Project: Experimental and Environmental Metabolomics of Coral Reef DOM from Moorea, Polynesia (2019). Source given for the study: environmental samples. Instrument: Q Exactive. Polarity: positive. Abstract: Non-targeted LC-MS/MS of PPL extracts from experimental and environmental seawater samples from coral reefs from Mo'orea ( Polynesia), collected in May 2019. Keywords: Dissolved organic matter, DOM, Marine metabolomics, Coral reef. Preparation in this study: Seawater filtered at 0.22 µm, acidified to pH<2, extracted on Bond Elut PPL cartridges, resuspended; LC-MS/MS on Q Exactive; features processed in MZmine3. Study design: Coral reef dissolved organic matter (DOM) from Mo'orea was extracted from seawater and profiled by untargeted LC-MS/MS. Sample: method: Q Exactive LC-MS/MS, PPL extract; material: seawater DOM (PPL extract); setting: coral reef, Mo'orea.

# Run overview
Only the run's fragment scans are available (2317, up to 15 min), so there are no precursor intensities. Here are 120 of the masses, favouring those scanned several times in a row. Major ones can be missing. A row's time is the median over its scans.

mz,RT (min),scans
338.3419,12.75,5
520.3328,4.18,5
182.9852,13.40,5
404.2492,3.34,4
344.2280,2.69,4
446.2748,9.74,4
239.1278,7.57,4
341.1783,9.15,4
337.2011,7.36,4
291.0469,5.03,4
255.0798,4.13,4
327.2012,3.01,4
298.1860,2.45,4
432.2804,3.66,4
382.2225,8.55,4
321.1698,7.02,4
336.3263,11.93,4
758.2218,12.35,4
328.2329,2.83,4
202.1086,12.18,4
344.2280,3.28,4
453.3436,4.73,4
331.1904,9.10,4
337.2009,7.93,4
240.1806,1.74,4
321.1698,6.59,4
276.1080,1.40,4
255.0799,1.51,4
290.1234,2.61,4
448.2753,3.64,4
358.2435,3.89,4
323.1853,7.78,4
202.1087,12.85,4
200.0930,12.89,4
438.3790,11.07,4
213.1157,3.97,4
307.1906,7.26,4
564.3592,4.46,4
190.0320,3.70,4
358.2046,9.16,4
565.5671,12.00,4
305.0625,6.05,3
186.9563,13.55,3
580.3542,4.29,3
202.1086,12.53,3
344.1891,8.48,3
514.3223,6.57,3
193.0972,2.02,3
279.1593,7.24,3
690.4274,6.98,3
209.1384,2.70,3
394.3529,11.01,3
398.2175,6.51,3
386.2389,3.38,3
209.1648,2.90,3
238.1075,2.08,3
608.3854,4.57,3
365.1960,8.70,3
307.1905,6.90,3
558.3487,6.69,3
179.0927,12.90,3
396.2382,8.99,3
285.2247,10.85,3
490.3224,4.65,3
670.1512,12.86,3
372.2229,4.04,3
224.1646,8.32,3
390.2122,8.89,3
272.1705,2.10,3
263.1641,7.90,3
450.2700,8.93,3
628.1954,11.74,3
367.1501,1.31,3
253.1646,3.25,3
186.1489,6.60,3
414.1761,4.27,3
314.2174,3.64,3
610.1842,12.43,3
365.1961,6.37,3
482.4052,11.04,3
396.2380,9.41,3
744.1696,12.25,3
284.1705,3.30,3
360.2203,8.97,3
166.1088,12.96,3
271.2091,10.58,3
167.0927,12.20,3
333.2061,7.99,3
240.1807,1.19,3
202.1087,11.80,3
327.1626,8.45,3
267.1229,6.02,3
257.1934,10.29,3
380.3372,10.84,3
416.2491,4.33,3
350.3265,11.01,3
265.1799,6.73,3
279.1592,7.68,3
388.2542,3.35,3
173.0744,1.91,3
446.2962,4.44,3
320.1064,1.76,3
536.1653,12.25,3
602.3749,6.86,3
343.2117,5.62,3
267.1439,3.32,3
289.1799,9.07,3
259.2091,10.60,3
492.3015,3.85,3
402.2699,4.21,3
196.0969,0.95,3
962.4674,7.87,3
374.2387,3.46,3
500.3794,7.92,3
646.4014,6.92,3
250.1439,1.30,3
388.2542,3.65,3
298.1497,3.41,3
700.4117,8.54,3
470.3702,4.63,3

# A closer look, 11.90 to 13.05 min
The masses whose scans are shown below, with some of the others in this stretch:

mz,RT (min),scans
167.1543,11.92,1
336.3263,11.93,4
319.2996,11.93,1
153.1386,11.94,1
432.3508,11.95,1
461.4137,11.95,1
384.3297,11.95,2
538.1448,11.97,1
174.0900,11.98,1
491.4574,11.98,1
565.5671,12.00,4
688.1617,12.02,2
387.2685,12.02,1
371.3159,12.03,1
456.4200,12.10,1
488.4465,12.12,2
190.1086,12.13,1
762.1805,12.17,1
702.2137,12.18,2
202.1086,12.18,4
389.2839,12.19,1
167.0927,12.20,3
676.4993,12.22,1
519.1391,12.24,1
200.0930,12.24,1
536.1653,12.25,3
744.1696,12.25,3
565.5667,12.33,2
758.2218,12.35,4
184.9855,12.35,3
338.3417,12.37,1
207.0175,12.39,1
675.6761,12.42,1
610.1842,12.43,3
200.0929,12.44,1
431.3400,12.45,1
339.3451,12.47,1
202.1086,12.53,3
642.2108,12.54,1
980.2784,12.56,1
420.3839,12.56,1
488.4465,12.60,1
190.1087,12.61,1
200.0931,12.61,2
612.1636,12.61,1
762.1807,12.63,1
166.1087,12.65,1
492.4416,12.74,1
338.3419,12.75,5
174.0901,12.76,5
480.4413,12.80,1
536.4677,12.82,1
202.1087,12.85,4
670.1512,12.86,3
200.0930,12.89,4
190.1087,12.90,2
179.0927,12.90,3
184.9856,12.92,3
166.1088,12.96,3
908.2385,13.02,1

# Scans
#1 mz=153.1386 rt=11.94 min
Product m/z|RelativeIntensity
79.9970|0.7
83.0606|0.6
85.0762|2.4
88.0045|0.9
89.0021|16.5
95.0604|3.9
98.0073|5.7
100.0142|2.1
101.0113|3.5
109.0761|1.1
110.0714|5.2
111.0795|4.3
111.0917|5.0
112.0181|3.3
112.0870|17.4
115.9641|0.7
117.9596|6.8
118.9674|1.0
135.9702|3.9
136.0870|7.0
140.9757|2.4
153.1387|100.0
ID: Ion formula probably C9H17N2+. The call may need more than this one scan.

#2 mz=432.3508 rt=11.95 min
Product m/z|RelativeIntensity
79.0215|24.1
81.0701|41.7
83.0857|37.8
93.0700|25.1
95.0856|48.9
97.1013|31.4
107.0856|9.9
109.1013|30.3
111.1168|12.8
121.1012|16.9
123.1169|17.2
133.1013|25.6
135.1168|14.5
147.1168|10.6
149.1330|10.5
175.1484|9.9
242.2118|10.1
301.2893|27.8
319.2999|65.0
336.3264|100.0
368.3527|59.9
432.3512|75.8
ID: Ion formula probably C24H50NO3S+.
Peak formulas, by exact mass:
432.3512: precursor
368.3527: C23H46NO2+ (CH4OS lost)
336.3264: C22H42NO+
319.2999: C22H39O+
301.2893: C22H37+
242.2118: C14H28NO2+ (C10H22OS lost)
175.1484: C13H19+
149.1330: C11H17+
147.1168: C11H15+
135.1168: C10H15+
133.1013: C10H13+
123.1169: C9H15+
121.1012: C9H13+
111.1168: C8H15+
109.1013: C8H13+
107.0856: C8H11+
97.1013: C7H13+
95.0856: C7H11+
93.0700: C7H9+
83.0857: C6H11+
81.0701: C6H9+
79.0215: C2H7OS+

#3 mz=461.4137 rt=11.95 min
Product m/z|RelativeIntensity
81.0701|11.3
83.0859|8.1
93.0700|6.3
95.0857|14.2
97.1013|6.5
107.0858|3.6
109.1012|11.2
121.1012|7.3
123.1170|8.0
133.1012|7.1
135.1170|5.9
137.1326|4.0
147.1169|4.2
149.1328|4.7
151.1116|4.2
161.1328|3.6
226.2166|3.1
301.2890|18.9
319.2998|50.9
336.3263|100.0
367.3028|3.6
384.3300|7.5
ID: By mass alone: 135.1170 C10H15+, 133.1012 C10H13+, 123.1170 C9H15+, 121.1012 C9H13+, 109.1012 C8H13+, 97.1013 C7H13+, 95.0857 C7H11+, 93.0700 C7H9+, 83.0859 C6H11+, 81.0701 C6H9+.

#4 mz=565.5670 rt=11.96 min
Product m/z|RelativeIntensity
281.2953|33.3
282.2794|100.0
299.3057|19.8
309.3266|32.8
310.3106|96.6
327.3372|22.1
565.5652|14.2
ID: Likely N-[2-(hexadecanoylamino)ethyl]octadecanamide, CCCCCCCCCCCCCCCCCC(=O)NCCNC(=O)CCCCCCCCCCCCCCC or a close isomer (C36H72N2O2, [M+H]+). Likely class: Fatty Acyls.
Peak formulas, by exact mass:
565.5652: precursor
327.3372: C20H43N2O+
310.3106: C20H40NO+
309.3266: C20H41N2+
299.3057: C18H39N2O+
282.2794: C18H36NO+
281.2953: C18H37N2+

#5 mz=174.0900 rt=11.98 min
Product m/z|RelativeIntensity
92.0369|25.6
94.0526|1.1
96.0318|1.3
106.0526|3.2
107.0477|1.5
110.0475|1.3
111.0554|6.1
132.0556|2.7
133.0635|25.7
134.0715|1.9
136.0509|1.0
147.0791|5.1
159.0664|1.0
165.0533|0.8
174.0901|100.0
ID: Precursor loses HCN to 147.0791. By mass alone: 134.0715 C7H8N3+, 132.0556 C7H6N3+.

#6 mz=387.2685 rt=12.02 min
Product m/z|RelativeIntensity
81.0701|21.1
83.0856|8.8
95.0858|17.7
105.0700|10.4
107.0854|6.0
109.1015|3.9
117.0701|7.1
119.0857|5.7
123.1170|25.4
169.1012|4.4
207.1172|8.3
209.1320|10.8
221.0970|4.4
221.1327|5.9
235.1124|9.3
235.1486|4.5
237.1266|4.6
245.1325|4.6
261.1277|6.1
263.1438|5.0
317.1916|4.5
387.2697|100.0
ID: Candidate ion formulas, none certain: C28H35O+ 0.87. If C28H35O+: fragment formulas: 263.1438 C19H19O+, 261.1277 C19H17O+, 245.1325 C19H17+, 237.1266 C17H17O+, 235.1486 C18H19+, 235.1124 C17H15O+, 221.1327 C17H17+, 221.0970 C16H13O+, 209.1320 C16H17+, 207.1172 C16H15+, 169.1012 C13H13+, 123.1170 C9H15+, 119.0857 C9H11+, 117.0701 C9H9+, 109.1015 C8H13+, 107.0854 C8H11+, 105.0700 C8H9+, 95.0858 C7H11+, 83.0856 C6H11+, 81.0701 C6H9+.

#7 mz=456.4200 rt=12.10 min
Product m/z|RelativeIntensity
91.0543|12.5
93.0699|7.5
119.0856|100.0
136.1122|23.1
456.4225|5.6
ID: The ion is C31H54NO+.
Peak formulas, by exact mass:
456.4225: precursor
136.1122: C9H14N+
119.0856: C9H11+
93.0699: C7H9+
91.0543: C7H7+

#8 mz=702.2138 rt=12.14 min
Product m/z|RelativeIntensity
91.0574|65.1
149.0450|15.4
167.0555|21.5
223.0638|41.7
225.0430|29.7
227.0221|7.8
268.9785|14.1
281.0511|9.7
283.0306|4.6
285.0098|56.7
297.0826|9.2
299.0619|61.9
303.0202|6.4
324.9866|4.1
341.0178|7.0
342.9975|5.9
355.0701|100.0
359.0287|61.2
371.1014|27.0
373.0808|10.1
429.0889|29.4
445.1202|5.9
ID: Likely siloxane background ion.

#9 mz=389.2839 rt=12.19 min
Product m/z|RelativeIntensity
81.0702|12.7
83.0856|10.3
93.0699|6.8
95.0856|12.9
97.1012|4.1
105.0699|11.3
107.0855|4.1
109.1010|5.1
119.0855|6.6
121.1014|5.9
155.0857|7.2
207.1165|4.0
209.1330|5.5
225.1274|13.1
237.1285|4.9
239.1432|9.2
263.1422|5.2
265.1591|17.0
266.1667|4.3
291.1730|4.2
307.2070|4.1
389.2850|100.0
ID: The ion is best explained as C28H37O+.
Peak formulas, by exact mass:
389.2850: precursor
266.1667: C19H22O+•
265.1591: C19H21O+ (C9H16 lost)
239.1432: C17H19O+ (C11H18 lost)
237.1285: C17H17O+ (C11H20 lost)
225.1274: C16H17O+ (C12H20 lost)
209.1330: C16H17+ (C12H20O lost)
207.1165: C16H15+ (C12H22O lost)
155.0857: C12H11+
121.1014: C9H13+
119.0855: C9H11+
109.1010: C8H13+
107.0855: C8H11+
105.0699: C8H9+
97.1012: C7H13+
95.0856: C7H11+
93.0699: C7H9+
83.0856: C6H11+
81.0702: C6H9+

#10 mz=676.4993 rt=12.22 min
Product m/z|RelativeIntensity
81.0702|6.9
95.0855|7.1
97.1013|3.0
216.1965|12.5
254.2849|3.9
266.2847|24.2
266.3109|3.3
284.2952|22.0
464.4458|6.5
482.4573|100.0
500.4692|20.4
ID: Ion C36H70NO10+, likely [M+H]+ of C36H69NO10; structure open.
Structure candidates for C36H69NO10 [M+H]+, most likely first:
0.19 CCCCCCCCCCCCCCCC(O)C(COC1OC(C(=O)O)C(O)C(O)C1O)NC(=O)C(O)CCCCCCCCCC (in silico)
0.81 other
Peak formulas, by exact mass:
500.4692: C30H62NO4+ (C6H8O6 lost)
482.4573: C30H60NO3+ (C6H10O7 lost)
464.4458: C30H58NO2+
284.2952: C18H38NO+
266.2847: C18H36N+
216.1965: C12H26NO2+
95.0855: C7H11+
81.0702: C6H9+

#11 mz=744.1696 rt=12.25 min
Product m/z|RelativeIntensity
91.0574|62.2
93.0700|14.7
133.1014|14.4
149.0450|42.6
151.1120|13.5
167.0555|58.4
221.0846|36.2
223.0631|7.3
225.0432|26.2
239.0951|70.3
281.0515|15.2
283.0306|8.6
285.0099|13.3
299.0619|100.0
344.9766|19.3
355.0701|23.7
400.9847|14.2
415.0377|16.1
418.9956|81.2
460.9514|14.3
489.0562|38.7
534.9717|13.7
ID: By mass alone: 151.1120 C10H15O+, 149.0450 C5H9O5+, 133.1014 C10H13+, 93.0700 C7H9+.

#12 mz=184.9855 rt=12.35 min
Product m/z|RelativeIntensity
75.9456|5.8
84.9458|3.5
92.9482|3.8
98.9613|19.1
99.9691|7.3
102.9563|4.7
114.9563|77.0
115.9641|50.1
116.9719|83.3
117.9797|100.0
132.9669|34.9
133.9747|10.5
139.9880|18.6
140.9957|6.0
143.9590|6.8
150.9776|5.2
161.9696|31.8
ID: Likely inorganic or metal-containing ion.

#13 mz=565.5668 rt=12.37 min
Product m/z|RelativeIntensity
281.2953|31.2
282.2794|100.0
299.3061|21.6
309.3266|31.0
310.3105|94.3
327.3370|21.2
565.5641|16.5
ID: Likely N-[2-(hexadecanoylamino)ethyl]octadecanamide, CCCCCCCCCCCCCCCCCC(=O)NCCNC(=O)CCCCCCCCCCCCCCC or a close isomer (C36H72N2O2, [M+H]+). Likely class: Fatty Acyls.
Peak formulas, by exact mass:
565.5641: precursor
327.3370: C20H43N2O+
310.3105: C20H40NO+
309.3266: C20H41N2+
299.3061: C18H39N2O+
282.2794: C18H36NO+
281.2953: C18H37N2+

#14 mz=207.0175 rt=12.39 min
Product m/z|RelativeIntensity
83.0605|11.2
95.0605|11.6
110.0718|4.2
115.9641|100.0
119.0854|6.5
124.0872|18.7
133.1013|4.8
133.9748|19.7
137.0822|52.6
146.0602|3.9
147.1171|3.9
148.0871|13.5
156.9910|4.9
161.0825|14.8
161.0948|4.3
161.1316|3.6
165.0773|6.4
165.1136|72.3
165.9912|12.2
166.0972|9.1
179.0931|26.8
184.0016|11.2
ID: By mass alone: 95.0605 C5H7N2+, 83.0605 C4H7N2+.

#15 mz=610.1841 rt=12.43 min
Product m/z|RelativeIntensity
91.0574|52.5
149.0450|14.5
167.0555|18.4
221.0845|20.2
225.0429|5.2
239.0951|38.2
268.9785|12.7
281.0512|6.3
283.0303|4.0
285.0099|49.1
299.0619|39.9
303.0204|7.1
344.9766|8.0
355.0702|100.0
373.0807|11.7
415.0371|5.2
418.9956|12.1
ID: Likely siloxane background ion.

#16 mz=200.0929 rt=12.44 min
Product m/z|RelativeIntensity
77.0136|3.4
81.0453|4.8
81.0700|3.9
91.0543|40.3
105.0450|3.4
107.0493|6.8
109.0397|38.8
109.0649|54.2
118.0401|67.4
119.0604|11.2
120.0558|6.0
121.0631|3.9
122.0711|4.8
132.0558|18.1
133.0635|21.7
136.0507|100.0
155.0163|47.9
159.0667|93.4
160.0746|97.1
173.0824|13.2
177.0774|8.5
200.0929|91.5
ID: The ion is C10H10N5+.
Peak formulas, by exact mass:
200.0929: precursor
173.0824: C9H9N4+ (HCN lost)
160.0746: C8H8N4+•
159.0667: C8H7N4+ (C2H3N lost)
133.0635: C7H7N3+•
132.0558: C7H6N3+ (C3H4N2 lost)
122.0711: C6H8N3+ (C4H2N2 lost)
120.0558: C6H6N3+ (C4H4N2 lost)
119.0604: C7H7N2+ (C3H3N3 lost)
118.0401: C6H4N3+ (C4H6N2 lost)
91.0543: C7H7+ (C3H3N5 lost)
81.0453: C4H5N2+ (C6H5N3 lost)

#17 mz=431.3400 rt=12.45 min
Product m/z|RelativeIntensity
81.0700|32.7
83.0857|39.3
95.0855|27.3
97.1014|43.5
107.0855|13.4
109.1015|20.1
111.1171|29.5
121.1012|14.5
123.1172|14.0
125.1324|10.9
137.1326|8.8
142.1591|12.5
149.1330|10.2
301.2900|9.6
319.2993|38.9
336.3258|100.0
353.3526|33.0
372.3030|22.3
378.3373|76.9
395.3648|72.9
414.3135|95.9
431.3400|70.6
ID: Precursor loses NH3 to 414.3135. By mass alone: 149.1330 C11H17+, 142.1591 C9H20N+, 137.1326 C10H17+, 125.1324 C9H17+, 123.1172 C9H15+, 121.1012 C9H13+, 111.1171 C8H15+, 109.1015 C8H13+, 107.0855 C8H11+, 97.1014 C7H13+, 95.0855 C7H11+, 83.0857 C6H11+, 81.0700 C6H9+. Candidate ion formulas, none certain: C24H48ClN2O2+ 0.14.

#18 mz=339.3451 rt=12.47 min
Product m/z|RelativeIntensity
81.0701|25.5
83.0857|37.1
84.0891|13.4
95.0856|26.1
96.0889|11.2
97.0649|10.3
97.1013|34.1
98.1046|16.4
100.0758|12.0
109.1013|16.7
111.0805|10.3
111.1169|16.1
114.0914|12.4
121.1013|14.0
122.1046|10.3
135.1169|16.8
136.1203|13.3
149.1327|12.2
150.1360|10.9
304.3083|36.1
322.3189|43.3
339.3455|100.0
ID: The ion is C22H44NO+. Likely class: Fatty Acyls. What was isolated is the M+1 isotope of that ion.

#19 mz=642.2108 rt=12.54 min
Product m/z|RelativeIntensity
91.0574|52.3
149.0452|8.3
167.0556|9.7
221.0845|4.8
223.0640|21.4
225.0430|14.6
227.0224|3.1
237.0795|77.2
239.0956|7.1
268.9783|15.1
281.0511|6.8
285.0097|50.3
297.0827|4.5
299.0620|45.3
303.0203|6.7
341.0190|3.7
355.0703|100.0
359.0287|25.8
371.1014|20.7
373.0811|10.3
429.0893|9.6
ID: Likely siloxane background ion.

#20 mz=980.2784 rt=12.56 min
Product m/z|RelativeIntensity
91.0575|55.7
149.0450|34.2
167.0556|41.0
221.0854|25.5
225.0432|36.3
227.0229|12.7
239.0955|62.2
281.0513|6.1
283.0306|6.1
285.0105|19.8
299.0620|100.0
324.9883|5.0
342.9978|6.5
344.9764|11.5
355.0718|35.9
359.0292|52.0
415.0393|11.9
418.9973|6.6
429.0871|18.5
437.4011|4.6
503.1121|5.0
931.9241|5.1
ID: Likely siloxane background ion.

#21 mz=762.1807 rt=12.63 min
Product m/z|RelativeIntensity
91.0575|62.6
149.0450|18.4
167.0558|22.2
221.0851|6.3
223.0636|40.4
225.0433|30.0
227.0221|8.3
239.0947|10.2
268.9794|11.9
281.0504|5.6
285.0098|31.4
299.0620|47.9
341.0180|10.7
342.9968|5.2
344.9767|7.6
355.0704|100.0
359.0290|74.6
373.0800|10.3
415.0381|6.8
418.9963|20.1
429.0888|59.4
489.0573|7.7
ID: Likely siloxane background ion.

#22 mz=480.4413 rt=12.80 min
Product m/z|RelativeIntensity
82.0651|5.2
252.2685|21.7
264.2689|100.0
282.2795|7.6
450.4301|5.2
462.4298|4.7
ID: The fragments point to ceramide: Cer 18:1;O2/12:1, C30H57NO3, [M+H]+.
Peak formulas, by exact mass:
462.4298: C30H56NO2+ (H2O lost)
450.4301: C29H56NO2+ (CH2O lost)
282.2795: C18H36NO+ (C12H22O2 lost)
264.2689: C18H34N+
252.2685: C17H34N+
82.0651: C5H8N+

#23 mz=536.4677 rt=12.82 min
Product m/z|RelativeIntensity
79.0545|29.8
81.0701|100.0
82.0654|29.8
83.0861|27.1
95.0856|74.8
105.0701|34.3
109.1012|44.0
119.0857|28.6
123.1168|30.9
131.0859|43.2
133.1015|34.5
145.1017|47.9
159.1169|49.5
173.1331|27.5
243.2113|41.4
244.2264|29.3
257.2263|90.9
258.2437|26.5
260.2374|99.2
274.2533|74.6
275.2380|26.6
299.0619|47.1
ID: Ion formula probably C33H62NO4+.
Structure candidates for C33H58O4 [M+NH4]+, most likely first:
0.09 CCC=CCC=CCC=CCCCCCCCC(=O)OCCCCCCCCCCCCCCC(=O)O
0.04 CCC=CCC=CCC=CCCCCCCCC(=O)OC(CCCCC)CCCCCCCCC(=O)O
0.04 CCC=CCC=CCC=CCCCCCCCC(=O)OC(CCCCCC)CCCCCCCC(=O)O
0.83 other
Peak formulas, by exact mass:
275.2380: C19H31O+
274.2533: C19H32N+
260.2374: C18H30N+
258.2437: C15H32NO2+
257.2263: C19H29+
244.2264: C14H30NO2+
243.2113: C18H27+
173.1331: C13H17+
159.1169: C12H15+
145.1017: C11H13+
133.1015: C10H13+
131.0859: C10H11+
123.1168: C9H15+
119.0857: C9H11+
109.1012: C8H13+
105.0701: C8H9+
95.0856: C7H11+
83.0861: C6H11+
82.0654: C5H8N+
81.0701: C6H9+
79.0545: C6H7+

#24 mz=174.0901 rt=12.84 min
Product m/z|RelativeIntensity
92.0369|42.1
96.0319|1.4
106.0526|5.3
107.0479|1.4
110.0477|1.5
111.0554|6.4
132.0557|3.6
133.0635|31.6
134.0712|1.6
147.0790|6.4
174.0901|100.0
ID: Precursor loses HCN to 147.0790. By mass alone: 132.0557 C7H6N3+.

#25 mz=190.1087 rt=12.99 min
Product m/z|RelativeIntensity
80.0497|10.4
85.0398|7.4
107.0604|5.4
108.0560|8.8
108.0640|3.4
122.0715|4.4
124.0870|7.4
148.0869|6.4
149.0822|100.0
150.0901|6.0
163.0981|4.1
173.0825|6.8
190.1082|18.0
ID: The ion is C9H12N5+.
Peak formulas, by exact mass:
190.1082: precursor
173.0825: C9H9N4+ (NH3 lost)
163.0981: C8H11N4+ (HCN lost)
149.0822: C7H9N4+ (C2H3N lost)
148.0869: C8H10N3+ (CH2N2 lost)
124.0870: C6H10N3+ (C3H2N2 lost)
122.0715: C6H8N3+ (C3H4N2 lost)
108.0560: C5H6N3+ (C4H6N2 lost)
107.0604: C6H7N2+ (C3H5N3 lost)
80.0497: C5H6N+ (C4H6N4 lost)

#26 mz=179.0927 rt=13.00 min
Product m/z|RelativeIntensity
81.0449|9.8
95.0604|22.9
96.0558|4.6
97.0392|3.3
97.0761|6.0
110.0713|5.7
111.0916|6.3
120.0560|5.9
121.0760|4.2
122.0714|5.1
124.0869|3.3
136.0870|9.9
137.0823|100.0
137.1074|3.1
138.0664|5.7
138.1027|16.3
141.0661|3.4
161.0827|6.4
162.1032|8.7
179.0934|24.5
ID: The ion is C8H11N4O+.
Peak formulas, by exact mass:
179.0934: precursor
161.0827: C8H9N4+ (H2O lost)
138.0664: C6H8N3O+ (C2H3N lost)
137.0823: C6H9N4+ (C2H2O lost)
136.0870: C7H10N3+ (HNCO lost)
122.0714: C6H8N3+ (C2H3NO lost)
121.0760: C7H9N2+ (CH2N2O lost)
120.0560: C6H6N3+ (C2H5NO lost)
111.0916: C6H11N2+ (C2N2O lost)
110.0713: C5H8N3+ (C3H3NO lost)
97.0761: C5H9N2+ (C3H2N2O lost)
96.0558: C4H6N3+ (C4H5NO lost)
95.0604: C5H7N2+ (C3H4N2O lost)
81.0449: C4H5N2+ (C4H6N2O lost)

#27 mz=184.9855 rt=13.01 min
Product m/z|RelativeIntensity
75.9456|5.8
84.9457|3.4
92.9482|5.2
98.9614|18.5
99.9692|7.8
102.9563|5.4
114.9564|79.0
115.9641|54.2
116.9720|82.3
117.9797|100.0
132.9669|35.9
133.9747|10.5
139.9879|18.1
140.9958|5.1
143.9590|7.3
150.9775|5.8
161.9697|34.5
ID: Likely inorganic or metal-containing ion.

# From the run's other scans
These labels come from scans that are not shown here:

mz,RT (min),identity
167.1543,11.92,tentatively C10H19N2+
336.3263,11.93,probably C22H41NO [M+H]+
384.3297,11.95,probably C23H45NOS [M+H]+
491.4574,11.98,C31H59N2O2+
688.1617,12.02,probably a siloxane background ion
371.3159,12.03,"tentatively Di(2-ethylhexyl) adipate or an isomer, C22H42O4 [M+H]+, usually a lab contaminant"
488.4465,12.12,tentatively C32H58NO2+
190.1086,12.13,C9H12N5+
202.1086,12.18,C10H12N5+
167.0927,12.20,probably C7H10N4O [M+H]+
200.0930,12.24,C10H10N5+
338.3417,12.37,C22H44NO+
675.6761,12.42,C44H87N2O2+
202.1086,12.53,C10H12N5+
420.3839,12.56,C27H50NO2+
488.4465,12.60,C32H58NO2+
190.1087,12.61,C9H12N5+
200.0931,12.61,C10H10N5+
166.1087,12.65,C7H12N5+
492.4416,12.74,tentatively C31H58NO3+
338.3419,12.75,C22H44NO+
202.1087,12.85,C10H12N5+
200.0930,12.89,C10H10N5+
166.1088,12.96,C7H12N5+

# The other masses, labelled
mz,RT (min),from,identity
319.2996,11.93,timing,probably [M+H-NH3]+ of the molecule that gives 336.3263 (C22H41NO)
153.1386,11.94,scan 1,tentatively C9H17N2+
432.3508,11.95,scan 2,tentatively C24H50NO3S+
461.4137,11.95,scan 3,unlabelled
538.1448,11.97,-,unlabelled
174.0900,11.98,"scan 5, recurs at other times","unlabelled (perhaps background, or a peak's tail)"
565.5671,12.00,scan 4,"likely N-[2-(hexadecanoylamino)ethyl]octadecanamide or an isomer, C36H72N2O2 [M+H]+, usually a lab contaminant"
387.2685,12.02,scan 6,unlabelled
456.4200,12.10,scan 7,C31H54NO+
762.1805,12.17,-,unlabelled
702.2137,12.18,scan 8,probably a siloxane background ion
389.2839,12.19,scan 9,C28H37O+
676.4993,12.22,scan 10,probably C36H69NO10 [M+H]+
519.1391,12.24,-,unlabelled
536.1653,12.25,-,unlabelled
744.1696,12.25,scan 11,unlabelled
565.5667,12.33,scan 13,"likely N-[2-(hexadecanoylamino)ethyl]octadecanamide or an isomer, C36H72N2O2 [M+H]+, usually a lab contaminant"
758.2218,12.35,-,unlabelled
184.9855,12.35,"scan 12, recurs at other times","probably an inorganic or metal-containing ion (perhaps background, or a peak's tail)"
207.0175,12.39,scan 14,unlabelled
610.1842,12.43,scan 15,probably a siloxane background ion
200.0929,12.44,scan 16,C10H10N5+
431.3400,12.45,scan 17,unlabelled
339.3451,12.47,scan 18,perhaps an isotope peak of C22H44NO+
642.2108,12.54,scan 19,probably a siloxane background ion
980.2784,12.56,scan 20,probably a siloxane background ion
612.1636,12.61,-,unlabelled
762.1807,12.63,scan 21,probably a siloxane background ion
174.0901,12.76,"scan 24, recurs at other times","unlabelled (perhaps background, or a peak's tail)"
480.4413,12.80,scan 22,"Cer 18:1;O2/12:1, C30H57NO3 [M+H]+"
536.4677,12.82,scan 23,tentatively C33H62NO4+
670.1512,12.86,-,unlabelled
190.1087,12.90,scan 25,C9H12N5+
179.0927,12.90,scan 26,C8H11N4O+
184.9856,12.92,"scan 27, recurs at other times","probably an inorganic or metal-containing ion (perhaps background, or a peak's tail)"
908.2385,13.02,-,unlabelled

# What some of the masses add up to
- At 11.93 min, 2 masses probably come from one molecule, C22H41NO: 336.3263 [M+H]+ and 319.2996 [M+H-NH3]+.